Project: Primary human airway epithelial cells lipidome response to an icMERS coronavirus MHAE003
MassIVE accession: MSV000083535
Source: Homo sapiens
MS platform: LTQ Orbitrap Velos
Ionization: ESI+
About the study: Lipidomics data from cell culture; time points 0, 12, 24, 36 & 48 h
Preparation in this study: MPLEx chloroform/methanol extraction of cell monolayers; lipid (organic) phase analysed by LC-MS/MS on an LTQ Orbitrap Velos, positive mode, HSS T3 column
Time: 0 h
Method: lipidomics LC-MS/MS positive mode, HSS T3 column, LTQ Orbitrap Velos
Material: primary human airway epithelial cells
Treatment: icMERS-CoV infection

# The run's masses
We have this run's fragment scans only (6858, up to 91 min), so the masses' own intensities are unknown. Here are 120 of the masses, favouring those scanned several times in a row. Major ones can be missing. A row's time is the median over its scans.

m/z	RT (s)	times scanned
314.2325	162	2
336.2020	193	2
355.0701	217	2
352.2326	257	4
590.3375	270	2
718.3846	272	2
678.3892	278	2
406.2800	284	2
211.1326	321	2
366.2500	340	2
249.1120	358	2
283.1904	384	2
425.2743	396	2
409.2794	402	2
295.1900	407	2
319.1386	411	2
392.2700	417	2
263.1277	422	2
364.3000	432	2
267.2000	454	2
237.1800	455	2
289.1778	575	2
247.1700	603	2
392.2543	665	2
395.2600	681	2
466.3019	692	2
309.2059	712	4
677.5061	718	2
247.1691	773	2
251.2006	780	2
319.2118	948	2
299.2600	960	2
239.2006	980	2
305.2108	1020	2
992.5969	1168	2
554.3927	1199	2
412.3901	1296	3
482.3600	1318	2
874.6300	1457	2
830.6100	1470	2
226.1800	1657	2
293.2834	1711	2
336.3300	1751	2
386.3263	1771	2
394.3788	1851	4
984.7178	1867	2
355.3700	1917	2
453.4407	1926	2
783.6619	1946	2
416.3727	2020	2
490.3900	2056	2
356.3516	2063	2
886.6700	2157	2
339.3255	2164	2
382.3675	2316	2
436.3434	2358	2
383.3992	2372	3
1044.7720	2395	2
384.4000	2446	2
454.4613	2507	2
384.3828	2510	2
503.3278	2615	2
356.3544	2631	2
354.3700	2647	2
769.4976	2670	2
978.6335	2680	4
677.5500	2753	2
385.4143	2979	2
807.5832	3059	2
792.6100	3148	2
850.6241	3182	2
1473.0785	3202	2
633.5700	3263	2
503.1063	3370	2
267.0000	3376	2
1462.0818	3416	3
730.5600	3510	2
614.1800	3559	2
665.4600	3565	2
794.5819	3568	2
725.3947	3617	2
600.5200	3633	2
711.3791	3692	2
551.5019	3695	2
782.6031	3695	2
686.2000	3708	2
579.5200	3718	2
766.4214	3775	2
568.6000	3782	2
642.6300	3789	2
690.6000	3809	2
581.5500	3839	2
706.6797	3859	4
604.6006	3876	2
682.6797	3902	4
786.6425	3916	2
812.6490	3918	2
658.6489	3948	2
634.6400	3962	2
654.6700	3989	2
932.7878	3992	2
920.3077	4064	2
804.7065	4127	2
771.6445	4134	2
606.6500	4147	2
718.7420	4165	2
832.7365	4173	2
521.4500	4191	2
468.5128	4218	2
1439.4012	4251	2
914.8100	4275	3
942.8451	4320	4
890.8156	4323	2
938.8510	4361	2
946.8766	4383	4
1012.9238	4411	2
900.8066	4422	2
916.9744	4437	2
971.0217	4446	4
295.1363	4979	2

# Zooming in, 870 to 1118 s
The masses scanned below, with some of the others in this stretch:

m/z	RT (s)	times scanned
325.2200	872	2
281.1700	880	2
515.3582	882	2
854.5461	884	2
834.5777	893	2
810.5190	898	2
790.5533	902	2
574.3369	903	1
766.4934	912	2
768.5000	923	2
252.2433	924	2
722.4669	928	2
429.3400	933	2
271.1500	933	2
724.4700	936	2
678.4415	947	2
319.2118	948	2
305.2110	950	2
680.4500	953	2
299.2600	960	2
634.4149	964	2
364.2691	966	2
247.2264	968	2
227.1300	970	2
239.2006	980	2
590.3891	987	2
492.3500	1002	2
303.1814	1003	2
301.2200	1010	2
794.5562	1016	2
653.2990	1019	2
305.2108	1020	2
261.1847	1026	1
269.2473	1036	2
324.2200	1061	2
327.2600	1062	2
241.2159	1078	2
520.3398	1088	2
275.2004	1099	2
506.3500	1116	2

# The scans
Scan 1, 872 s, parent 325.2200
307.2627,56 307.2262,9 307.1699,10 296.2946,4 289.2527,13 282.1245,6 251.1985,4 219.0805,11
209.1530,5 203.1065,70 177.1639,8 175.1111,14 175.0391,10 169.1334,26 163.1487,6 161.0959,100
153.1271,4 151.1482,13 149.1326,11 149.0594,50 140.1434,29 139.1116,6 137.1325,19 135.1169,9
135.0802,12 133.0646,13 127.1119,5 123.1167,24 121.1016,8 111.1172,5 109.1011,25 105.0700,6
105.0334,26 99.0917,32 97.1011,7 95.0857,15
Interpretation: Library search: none. No formula scored well. Low-mass fragments fit 163.1487 C12H19+, 151.1482 C11H19+, 149.1326 C11H17+, 140.1434 C9H18N+, 137.1325 C10H17+, 135.1169 C10H15+, 123.1167 C9H15+, 121.1016 C9H13+, 111.1172 C8H15+, 109.1011 C8H13+, 105.0700 C8H9+, 99.0917 C5H11N2+, 97.1011 C7H13+, 95.0857 C7H11+.

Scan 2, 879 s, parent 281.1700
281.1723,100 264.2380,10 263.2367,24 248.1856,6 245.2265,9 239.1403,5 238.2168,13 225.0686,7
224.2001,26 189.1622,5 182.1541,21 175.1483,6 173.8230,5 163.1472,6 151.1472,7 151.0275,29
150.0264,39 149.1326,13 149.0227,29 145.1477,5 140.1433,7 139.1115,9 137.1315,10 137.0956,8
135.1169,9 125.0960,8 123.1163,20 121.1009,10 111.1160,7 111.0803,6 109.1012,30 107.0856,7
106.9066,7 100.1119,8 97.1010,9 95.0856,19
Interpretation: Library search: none. No formula scored well. Low-mass fragments fit 151.1472 C11H19+, 149.1326 C11H17+, 140.1433 C9H18N+, 137.1315 C10H17+, 135.1169 C10H15+, 123.1163 C9H15+, 111.1160 C8H15+, 109.1012 C8H13+, 107.0856 C8H11+, 100.1119 C6H14N+, 95.0856 C7H11+.

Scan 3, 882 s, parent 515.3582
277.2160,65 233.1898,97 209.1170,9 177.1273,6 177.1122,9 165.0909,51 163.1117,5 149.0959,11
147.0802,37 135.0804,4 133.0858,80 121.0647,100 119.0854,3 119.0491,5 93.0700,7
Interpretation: [M+H]+ of C28H50O8; best candidate, uncertain: CC(C)(C)CC(C)(C)c1ccc(OCCOCCOCCOCCOCCOCCOCCO)cc1. Likely class: Benzene and substituted derivatives.
Structure candidates for C28H50O8 [M+H]+, most likely first:
  CC(C)(C)CC(C)(C)c1ccc(OCCOCCOCCOCCOCCOCCOCCO)cc1 (67%)
  CCCCCCCCc1ccc(OCCOCCOCCOCCOCCOCCOCCO)cc1 (3%)
  none of these (30%)
Fragment ions:
  93.0700 C7H9+
  119.0491 C8H7O+
  121.0647 C8H9O+
  135.0804 C9H11O+
  147.0802 C10H11O+
  149.0959 C10H13O+
  163.1117 C11H15O+
  165.0909 C10H13O2+
  177.1273 C12H17O+
  209.1170 C12H17O3+
  233.1898 C16H25O+
  277.2160 C18H29O2+

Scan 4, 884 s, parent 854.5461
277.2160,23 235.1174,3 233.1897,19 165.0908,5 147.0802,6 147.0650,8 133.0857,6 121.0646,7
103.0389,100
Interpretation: Tentatively CCCCCCCCc1ccc(OCCOCCOCCOCCOCCOCCOCCOCCOCCOCCOCCOCCOCCOCC(=O)O)cc1 or a related isomer (C42H76O16, [M+NH4]+).
Fragment ions:
  103.0389 C4H7O3+
  121.0646 C8H9O+
  133.0857 C6H13O3+
  147.0650 C6H11O4+
  147.0802 C10H11O+
  165.0908 C10H13O2+
  233.1897 C16H25O+
  277.2160 C18H29O2+

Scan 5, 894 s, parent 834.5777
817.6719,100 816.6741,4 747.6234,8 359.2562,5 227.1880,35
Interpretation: Best ion formula, uncertain: C40H84NO16+. A better scan would help confirm this. Much of the strong signal is not assigned to this ion.

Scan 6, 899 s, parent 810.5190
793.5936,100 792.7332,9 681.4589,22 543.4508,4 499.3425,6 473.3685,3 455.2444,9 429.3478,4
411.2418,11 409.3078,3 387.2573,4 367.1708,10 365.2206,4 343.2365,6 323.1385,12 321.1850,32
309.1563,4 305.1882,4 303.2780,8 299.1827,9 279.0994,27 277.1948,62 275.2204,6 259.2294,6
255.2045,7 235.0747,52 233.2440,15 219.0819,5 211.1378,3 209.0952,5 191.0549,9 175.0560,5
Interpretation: Ion C40H76NO15+, likely [M+NH4]+ of C40H72O15; structure open. A better scan would help confirm this.
Structure candidates for C40H72O15 [M+NH4]+, most likely first:
  CCCCCCCCc1ccc(OCCOCCOCCOCCOCCOCCOCCOCCOCCOCCOCCOCCOCC(=O)O)cc1 (23%)
  CC(C)(C)CC(C)(C)c1ccc(OCCOCCOCCOCCOCCOCCOCCOCCOCCOCCOCCOCCOCC(=O)O)cc1 (in silico) (12%)
  none of these (65%)
Fragment ions:
  191.0549 C7H11O6+
  209.0952 C15H13O+
  235.0747 C16H11O2+
  275.2204 C15H31O4+
  277.1948 C21H25+
  321.1850 C22H25O2+
  367.1708 C26H23O2+
  411.2418 C25H33NO4+•
  681.4589 C38H65O10+

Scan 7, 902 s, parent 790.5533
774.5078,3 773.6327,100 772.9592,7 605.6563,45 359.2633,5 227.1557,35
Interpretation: Best ion formula, uncertain: C38H80NO15+. A better scan would help confirm this. Much of the strong signal is not assigned to this ion.

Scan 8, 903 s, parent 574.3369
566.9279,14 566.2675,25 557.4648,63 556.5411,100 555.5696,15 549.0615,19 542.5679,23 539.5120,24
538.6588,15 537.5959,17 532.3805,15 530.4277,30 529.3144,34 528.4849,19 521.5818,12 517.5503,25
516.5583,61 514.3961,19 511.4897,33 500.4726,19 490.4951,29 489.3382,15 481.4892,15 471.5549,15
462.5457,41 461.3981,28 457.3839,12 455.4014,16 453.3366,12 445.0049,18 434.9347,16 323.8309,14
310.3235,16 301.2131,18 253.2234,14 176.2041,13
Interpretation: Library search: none. No formula scored well. Losses from the precursor: CH3NO to 529.3144.

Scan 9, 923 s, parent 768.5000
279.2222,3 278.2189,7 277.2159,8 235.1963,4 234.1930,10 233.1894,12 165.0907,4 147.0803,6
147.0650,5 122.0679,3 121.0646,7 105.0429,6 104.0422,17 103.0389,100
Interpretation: Best ion formula, uncertain: C38H72NO14+. What was isolated is the M+2 isotope of that ion.

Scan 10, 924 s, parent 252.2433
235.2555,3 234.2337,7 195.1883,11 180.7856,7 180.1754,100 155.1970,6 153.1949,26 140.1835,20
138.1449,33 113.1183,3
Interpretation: Ion C15H30N3+, likely [M+H]+ of C15H29N3; structure open. A better scan would help confirm this.
Fragment ions:
  180.1754 C12H22N+ (C3H8N2 lost)

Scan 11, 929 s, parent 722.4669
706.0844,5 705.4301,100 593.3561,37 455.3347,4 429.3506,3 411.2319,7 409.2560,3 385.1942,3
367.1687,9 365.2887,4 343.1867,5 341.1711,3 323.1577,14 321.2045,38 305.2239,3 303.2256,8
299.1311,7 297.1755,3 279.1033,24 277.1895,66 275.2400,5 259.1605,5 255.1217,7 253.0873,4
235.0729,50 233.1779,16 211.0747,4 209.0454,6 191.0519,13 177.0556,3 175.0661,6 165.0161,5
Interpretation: Ion formula C36H68NO13+; adduct and structure open. A better scan would help confirm this.
Fragment ions:
  209.0454 C10H9O5+
  211.0747 C14H11O2+
  233.1779 C15H23NO+•
  255.1217 C13H19O5+
  279.1033 C21H13N+•
  321.2045 C19H29O4+
  367.1687 C26H23O2+
  455.3347 C26H47O6+
  593.3561 C29H53O12+

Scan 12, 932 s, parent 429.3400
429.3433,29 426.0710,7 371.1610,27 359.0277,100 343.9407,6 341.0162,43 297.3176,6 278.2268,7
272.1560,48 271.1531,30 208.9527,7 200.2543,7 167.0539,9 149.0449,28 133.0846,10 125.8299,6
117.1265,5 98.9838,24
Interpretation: Likely siloxane background ion.

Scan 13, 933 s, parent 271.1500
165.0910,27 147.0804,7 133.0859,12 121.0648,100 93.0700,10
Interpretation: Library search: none. No formula scored well. Low-mass fragments fit 93.0700 C7H9+.

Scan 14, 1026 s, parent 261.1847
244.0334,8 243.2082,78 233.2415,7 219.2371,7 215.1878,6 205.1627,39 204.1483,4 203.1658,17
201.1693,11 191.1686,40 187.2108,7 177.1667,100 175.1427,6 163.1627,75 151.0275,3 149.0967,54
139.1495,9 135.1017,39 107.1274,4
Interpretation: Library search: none. No formula scored well. Low-mass fragments fit 149.0967 C10H13O+.

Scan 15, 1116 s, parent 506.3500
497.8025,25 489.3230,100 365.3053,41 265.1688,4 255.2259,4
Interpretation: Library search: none. Tentative formulas, best first: C26H52NO6S+, score 0.38. Losses from the precursor: NH3 to 489.3230.

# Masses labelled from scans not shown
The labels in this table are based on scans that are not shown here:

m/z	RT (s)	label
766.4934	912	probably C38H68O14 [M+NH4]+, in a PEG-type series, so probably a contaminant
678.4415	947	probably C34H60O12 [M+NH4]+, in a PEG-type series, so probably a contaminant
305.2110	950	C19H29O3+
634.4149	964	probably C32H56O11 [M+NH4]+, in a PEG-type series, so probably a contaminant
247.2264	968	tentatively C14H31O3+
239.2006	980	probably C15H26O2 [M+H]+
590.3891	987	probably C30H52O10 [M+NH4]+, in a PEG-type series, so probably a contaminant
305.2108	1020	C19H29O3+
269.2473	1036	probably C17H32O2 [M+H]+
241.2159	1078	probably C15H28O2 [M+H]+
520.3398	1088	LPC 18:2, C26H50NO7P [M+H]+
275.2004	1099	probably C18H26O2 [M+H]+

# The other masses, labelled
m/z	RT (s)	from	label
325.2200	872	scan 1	no label
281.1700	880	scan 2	no label
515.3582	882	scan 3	tentatively CC(C)(C)CC(C)(C)c1ccc(OCCOCCOCCOCCOCCOCCOCCO)cc1, C28H50O8 [M+H]+, usually a lab contaminant
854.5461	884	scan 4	tentatively CCCCCCCCc1ccc(OCCOCCOCCOCCOCCOCCOCCOCCOCCOCCOCCOCCOCCOCC(=O)O)cc1 or an isomer, C42H76O16 [M+NH4]+, usually a lab contaminant
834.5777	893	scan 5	tentatively C40H84NO16+ (the spectrum may be mixed)
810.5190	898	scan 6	probably C40H72O15 [M+NH4]+, in a PEG-type series, so probably a contaminant
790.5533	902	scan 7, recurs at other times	tentatively C38H80NO15+ (the spectrum may be mixed) (perhaps background, or a peak's tail)
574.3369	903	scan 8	no label
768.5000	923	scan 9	perhaps an isotope peak of C38H72NO14+
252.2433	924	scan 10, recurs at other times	probably C15H29N3 [M+H]+ (perhaps background, or a peak's tail)
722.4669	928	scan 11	probably C36H68NO13+, in a PEG-type series, so probably a contaminant
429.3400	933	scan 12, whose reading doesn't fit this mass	no label
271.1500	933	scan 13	no label
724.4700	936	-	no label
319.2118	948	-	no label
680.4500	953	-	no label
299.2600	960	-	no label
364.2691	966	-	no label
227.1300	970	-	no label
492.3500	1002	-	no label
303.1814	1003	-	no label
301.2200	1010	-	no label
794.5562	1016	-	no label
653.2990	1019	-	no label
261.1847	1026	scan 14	no label
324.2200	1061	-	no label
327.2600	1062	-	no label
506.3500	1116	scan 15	no label